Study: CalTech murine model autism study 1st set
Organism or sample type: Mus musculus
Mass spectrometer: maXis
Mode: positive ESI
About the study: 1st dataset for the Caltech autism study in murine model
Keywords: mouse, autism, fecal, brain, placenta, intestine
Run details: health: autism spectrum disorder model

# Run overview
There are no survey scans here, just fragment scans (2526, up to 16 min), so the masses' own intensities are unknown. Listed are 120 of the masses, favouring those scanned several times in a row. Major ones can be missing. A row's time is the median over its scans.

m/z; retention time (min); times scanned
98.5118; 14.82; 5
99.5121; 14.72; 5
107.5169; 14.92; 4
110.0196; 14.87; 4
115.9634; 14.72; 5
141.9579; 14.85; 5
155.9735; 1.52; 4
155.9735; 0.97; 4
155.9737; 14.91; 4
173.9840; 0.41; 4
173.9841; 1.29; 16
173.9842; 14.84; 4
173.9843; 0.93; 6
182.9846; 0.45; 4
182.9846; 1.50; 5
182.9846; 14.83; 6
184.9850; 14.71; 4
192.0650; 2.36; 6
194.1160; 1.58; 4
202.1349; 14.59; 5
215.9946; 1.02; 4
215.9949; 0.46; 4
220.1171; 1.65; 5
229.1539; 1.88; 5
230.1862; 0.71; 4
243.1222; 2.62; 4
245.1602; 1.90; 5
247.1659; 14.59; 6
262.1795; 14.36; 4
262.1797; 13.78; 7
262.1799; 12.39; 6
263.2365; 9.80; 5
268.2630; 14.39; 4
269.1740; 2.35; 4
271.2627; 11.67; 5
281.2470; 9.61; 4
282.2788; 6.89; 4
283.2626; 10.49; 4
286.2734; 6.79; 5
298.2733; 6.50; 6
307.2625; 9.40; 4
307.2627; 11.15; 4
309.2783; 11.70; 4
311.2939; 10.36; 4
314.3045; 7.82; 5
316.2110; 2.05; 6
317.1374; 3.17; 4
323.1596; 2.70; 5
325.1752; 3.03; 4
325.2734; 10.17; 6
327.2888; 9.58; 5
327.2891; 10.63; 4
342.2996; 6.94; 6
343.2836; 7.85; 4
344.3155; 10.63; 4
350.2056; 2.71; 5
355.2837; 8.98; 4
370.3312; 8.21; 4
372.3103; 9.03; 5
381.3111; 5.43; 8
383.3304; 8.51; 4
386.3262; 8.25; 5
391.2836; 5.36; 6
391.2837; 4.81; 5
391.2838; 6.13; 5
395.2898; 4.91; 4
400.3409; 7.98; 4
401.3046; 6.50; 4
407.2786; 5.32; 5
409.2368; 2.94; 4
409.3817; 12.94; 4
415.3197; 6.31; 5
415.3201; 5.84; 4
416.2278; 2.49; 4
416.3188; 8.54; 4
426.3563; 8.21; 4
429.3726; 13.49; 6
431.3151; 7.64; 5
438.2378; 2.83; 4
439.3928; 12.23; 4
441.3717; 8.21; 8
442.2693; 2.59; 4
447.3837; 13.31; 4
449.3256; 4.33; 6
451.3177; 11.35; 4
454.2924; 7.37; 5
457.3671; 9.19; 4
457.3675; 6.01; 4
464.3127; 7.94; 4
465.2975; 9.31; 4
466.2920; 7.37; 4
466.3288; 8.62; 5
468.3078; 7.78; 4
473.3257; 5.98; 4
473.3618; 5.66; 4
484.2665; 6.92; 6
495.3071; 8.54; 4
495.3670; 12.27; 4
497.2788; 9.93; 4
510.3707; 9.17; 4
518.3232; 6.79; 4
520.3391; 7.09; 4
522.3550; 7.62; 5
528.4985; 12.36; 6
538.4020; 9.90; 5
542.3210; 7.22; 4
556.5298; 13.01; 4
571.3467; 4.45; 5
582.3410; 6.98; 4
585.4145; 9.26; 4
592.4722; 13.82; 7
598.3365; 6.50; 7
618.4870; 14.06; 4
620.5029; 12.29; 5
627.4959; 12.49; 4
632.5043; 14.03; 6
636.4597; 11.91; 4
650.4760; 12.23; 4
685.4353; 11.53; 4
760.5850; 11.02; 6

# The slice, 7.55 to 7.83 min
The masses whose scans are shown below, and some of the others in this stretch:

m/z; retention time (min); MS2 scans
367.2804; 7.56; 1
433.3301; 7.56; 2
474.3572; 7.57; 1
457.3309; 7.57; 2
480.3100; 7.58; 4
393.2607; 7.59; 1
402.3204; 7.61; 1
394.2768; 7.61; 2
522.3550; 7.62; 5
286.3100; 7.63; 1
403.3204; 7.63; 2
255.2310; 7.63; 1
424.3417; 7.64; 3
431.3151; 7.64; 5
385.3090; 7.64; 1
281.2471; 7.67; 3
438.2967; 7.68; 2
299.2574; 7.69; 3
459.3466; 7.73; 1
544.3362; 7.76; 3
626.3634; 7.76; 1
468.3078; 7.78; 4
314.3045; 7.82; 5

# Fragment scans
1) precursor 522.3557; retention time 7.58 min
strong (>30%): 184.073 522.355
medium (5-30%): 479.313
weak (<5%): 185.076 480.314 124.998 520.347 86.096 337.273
The ion is C26H53NO7P+. Confidence 1.00.
Annotated peaks:
m/z 184.073 C5H15NO4P+
m/z 479.313 C24H48O7P+ (loss of C2H5N)
m/z 522.355 C26H53NO7P+ (precursor)

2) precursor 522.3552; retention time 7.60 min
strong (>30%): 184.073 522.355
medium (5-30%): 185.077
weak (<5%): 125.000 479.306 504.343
The ion is C26H53NO7P+. Confidence 1.00. Likely class: Glycerophospholipids.
Annotated peaks:
m/z 125.000 C2H6O4P+
m/z 184.073 C5H15NO4P+
m/z 522.355 C26H53NO7P+ (precursor)

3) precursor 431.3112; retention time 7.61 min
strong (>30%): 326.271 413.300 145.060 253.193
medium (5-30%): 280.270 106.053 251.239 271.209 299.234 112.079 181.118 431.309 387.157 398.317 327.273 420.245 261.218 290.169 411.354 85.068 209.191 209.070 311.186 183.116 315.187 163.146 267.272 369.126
The ion is C22H43N2O6+. This scan alone may not settle the call.

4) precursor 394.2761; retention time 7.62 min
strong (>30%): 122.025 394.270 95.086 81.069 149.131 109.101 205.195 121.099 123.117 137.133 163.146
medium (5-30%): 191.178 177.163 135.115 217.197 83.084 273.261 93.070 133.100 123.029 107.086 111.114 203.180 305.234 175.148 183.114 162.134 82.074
Small ions: 137.133 C10H17+, 133.100 C10H13+, 123.117 C9H15+, 109.101 C8H13+, 107.086 C8H11+, 95.086 C7H11+, 93.070 C7H9+, 81.069 C6H9+.

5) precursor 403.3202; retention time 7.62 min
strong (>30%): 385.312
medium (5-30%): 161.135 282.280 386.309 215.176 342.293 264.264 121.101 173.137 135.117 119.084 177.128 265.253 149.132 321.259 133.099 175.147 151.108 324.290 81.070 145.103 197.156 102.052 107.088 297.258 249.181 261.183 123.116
The ion is C26H43O3+.

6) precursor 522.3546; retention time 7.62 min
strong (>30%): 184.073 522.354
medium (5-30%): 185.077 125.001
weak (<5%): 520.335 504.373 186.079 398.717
The ion is C26H53NO7P+. This scan alone may not settle the call. Confidence 0.98.
Annotated peaks:
m/z 184.073 C5H15NO4P+
m/z 522.354 C26H53NO7P+ (precursor)

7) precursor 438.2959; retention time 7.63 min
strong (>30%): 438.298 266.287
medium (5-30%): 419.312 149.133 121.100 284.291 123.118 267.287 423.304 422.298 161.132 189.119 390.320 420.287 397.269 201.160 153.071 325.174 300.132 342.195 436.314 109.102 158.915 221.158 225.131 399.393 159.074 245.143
Tentative composition C21H45NO6P+. This scan alone may not settle the call.

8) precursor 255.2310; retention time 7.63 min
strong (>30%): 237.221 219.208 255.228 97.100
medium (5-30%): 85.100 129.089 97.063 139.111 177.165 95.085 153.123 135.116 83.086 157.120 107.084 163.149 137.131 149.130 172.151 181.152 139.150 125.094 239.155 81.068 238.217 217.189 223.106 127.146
The ion is C16H31O2+.

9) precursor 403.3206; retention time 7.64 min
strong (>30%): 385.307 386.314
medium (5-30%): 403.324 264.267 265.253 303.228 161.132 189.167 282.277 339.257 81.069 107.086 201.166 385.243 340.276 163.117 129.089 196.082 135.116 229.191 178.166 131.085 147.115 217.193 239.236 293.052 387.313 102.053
The ion is C26H43O3+. Confidence 0.98.
Annotated peaks:
m/z 81.069 C6H9+
m/z 107.086 C8H11+
m/z 131.085 C10H11+
m/z 135.116 C10H15+
m/z 161.132 C12H17+
m/z 239.236 C16H31O+
m/z 265.253 C18H33O+
m/z 385.307 C26H41O2+ (loss of H2O)
m/z 403.324 C26H43O3+ (precursor)

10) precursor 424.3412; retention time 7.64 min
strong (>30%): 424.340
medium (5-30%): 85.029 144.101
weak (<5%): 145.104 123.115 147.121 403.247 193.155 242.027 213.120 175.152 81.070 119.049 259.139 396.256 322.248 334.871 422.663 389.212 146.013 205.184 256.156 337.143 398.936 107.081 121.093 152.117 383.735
The ion is C25H46NO4+. Confidence 0.97.
Annotated peaks:
m/z 81.070 C6H9+
m/z 85.029 C4H5O2+
m/z 119.049 C8H7O+
m/z 144.101 C7H14NO2+
m/z 424.340 C25H46NO4+ (precursor)

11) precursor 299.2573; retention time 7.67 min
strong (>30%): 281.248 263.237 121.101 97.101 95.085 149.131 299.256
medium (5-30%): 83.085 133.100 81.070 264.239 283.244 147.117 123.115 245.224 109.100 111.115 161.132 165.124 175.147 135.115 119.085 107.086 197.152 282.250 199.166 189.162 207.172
The ion is C18H35O3+. Confidence 1.00.
Annotated peaks:
m/z 81.070 C6H9+
m/z 83.085 C6H11+
m/z 95.085 C7H11+
m/z 97.101 C7H13+
m/z 119.085 C9H11+
m/z 121.101 C9H13+
m/z 133.100 C10H13+
m/z 147.117 C11H15+
m/z 161.132 C12H17+
m/z 263.237 C18H31O+ (loss of 2 H2O)
m/z 281.248 C18H33O2+ (loss of H2O)
m/z 299.256 C18H35O3+ (precursor)

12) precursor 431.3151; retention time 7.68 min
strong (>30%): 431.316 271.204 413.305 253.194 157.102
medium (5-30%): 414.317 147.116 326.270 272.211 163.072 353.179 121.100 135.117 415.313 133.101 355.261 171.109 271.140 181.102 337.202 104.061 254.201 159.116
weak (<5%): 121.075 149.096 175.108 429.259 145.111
The ion is C27H43O4+. Confidence 0.99.
Annotated peaks:
m/z 133.101 C10H13+
m/z 135.117 C10H15+
m/z 147.116 C11H15+
m/z 149.096 C10H13O+
m/z 159.116 C12H15+
m/z 253.194 C19H25+
m/z 271.204 C19H27O+
m/z 355.261 C24H35O2+ (loss of C3H8O2)
m/z 413.305 C27H41O3+ (loss of H2O)
m/z 431.316 C27H43O4+ (precursor)

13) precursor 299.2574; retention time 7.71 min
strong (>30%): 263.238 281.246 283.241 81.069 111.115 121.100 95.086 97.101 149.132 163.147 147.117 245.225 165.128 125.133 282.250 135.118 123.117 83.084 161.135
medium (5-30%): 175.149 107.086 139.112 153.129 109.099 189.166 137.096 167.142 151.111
The ion is C18H35O3+. Confidence 0.99.
Annotated peaks:
m/z 81.069 C6H9+
m/z 95.086 C7H11+
m/z 97.101 C7H13+
m/z 107.086 C8H11+
m/z 121.100 C9H13+
m/z 123.117 C9H15+
m/z 125.133 C9H17+
m/z 137.096 C9H13O+
m/z 139.112 C9H15O+
m/z 147.117 C11H15+
m/z 149.132 C11H17+
m/z 151.111 C10H15O+
m/z 163.147 C12H19+
m/z 167.142 C11H19O+
m/z 245.225 C18H29+ (loss of 3 H2O)
m/z 263.238 C18H31O+ (loss of 2 H2O)
m/z 281.246 C18H33O2+ (loss of H2O)

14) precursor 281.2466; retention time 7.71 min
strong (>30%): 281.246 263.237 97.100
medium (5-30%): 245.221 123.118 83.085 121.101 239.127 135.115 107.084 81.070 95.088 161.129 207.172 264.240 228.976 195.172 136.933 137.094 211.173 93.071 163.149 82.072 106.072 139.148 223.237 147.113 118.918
The ion is C18H33O2+.

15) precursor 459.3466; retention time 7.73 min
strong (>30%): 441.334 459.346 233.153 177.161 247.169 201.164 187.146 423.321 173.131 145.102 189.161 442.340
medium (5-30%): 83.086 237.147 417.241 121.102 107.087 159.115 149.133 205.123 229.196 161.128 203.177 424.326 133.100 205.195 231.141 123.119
The ion is C29H47O4+. This scan alone may not settle the call.

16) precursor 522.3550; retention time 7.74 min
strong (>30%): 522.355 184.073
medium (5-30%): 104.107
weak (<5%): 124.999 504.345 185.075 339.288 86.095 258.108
[M+H]+ of LPC 18:1, C26H52NO7P (rule-based lipid annotation).
Annotated peaks:
m/z 104.107 C5H14NO+
m/z 124.999 C2H6O4P+
m/z 184.073 C5H15NO4P+
m/z 339.288 C21H39O3+
m/z 504.345 C26H51NO6P+ (loss of H2O)
m/z 522.355 C26H53NO7P+ (precursor)

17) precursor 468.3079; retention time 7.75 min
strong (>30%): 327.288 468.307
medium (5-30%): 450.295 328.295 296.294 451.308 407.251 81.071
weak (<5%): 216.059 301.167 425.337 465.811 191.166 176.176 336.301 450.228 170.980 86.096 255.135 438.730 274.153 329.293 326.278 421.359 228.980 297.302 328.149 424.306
Fragments are those of a lysophosphatidylethanolamine. Mass fits LPE 17:0, C22H46NO7P, as [M+H]+.
Annotated peaks:
m/z 296.294 C19H38NO+
m/z 327.288 C20H39O3+
m/z 450.295 C22H45NO6P+ (loss of H2O)
m/z 468.307 C22H47NO7P+ (precursor)

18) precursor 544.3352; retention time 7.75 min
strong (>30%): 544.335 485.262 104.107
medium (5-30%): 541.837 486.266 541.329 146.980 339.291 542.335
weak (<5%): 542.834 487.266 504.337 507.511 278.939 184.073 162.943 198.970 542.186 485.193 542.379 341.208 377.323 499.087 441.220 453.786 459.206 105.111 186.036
C26H52NNaO7P+; most likely C26H52NO7P as [M+Na]+. No structure assigned. Confidence 0.94.
Annotated peaks:
m/z 104.107 C5H14NO+
m/z 339.291 C24H37N+•
m/z 485.262 C23H43NaO7P+ (loss of C3H9N)
m/z 544.335 C26H52NNaO7P+ (precursor)

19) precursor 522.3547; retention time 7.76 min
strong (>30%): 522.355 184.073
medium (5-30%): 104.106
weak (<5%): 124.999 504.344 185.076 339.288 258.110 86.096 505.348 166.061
LPC 18:1, C26H52NO7P, [M+H]+; lysophosphatidylcholine by its class-specific fragments.
Annotated peaks:
m/z 104.106 C5H14NO+
m/z 124.999 C2H6O4P+
m/z 184.073 C5H15NO4P+
m/z 339.288 C21H39O3+
m/z 504.344 C26H51NO6P+ (loss of H2O)
m/z 522.355 C26H53NO7P+ (precursor)

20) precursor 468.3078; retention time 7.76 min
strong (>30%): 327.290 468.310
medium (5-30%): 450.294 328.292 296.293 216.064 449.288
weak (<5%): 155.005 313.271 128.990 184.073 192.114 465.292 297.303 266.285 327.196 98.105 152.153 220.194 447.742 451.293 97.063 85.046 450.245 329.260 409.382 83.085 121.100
Fragments are those of a lysophosphatidylethanolamine. Mass fits LPE 17:0, C22H46NO7P, as [M+H]+.
Annotated peaks:
m/z 216.064 C5H15NO6P+
m/z 296.293 C19H38NO+
m/z 450.294 C22H45NO6P+ (loss of H2O)
m/z 468.310 C22H47NO7P+ (precursor)

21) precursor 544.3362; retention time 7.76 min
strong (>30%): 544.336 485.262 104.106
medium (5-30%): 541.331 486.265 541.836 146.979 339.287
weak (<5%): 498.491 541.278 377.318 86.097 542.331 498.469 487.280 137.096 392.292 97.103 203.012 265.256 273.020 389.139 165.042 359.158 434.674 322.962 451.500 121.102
C26H52NNaO7P+; most likely C26H52NO7P as [M+Na]+. No structure assigned. Confidence 0.94.
Annotated peaks:
m/z 104.106 C5H14NO+
m/z 137.096 C9H13O+
m/z 359.158 C15H29NaO6P+
m/z 377.318 C21H46O3P+
m/z 485.262 C23H43NaO7P+ (loss of C3H9N)
m/z 487.280 C23H45NaO7P+ (loss of C3H7N)
m/z 544.336 C26H52NNaO7P+ (precursor)

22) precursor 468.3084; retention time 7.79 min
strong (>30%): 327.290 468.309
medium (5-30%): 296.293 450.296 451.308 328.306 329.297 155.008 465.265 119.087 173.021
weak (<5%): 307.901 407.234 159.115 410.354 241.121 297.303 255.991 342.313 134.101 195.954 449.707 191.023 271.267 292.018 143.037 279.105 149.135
Fragments are those of a lysophosphatidylethanolamine. Mass fits LPE 17:0, C22H46NO7P, as [M+H]+.
Annotated peaks:
m/z 173.021 C3H10O6P+
m/z 296.293 C19H38NO+
m/z 327.290 C20H39O3+
m/z 450.296 C22H45NO6P+ (loss of H2O)
m/z 468.309 C22H47NO7P+ (precursor)

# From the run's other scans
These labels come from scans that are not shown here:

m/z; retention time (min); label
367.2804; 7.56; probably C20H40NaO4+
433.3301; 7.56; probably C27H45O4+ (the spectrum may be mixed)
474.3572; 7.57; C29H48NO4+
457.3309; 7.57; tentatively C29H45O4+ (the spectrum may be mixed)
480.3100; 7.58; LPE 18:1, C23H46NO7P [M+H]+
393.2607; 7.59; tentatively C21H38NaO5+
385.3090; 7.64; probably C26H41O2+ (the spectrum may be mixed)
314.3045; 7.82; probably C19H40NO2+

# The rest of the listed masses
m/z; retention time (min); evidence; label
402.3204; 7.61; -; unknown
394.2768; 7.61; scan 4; unknown
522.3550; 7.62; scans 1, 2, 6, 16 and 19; LPC 18:1, C26H52NO7P [M+H]+
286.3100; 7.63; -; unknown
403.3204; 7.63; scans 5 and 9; probably C26H43O3+
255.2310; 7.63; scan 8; probably C16H31O2+
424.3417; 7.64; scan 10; C25H46NO4+
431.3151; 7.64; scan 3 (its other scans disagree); probably C22H43N2O6+
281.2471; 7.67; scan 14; probably C18H33O2+
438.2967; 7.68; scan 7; tentatively C21H45NO6P+
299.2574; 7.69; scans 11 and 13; C18H35O3+
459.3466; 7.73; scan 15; probably C29H47O4+
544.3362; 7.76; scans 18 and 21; probably C26H52NO7P [M+Na]+
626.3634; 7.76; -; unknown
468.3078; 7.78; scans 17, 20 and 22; LPE 17:0, C22H46NO7P [M+H]+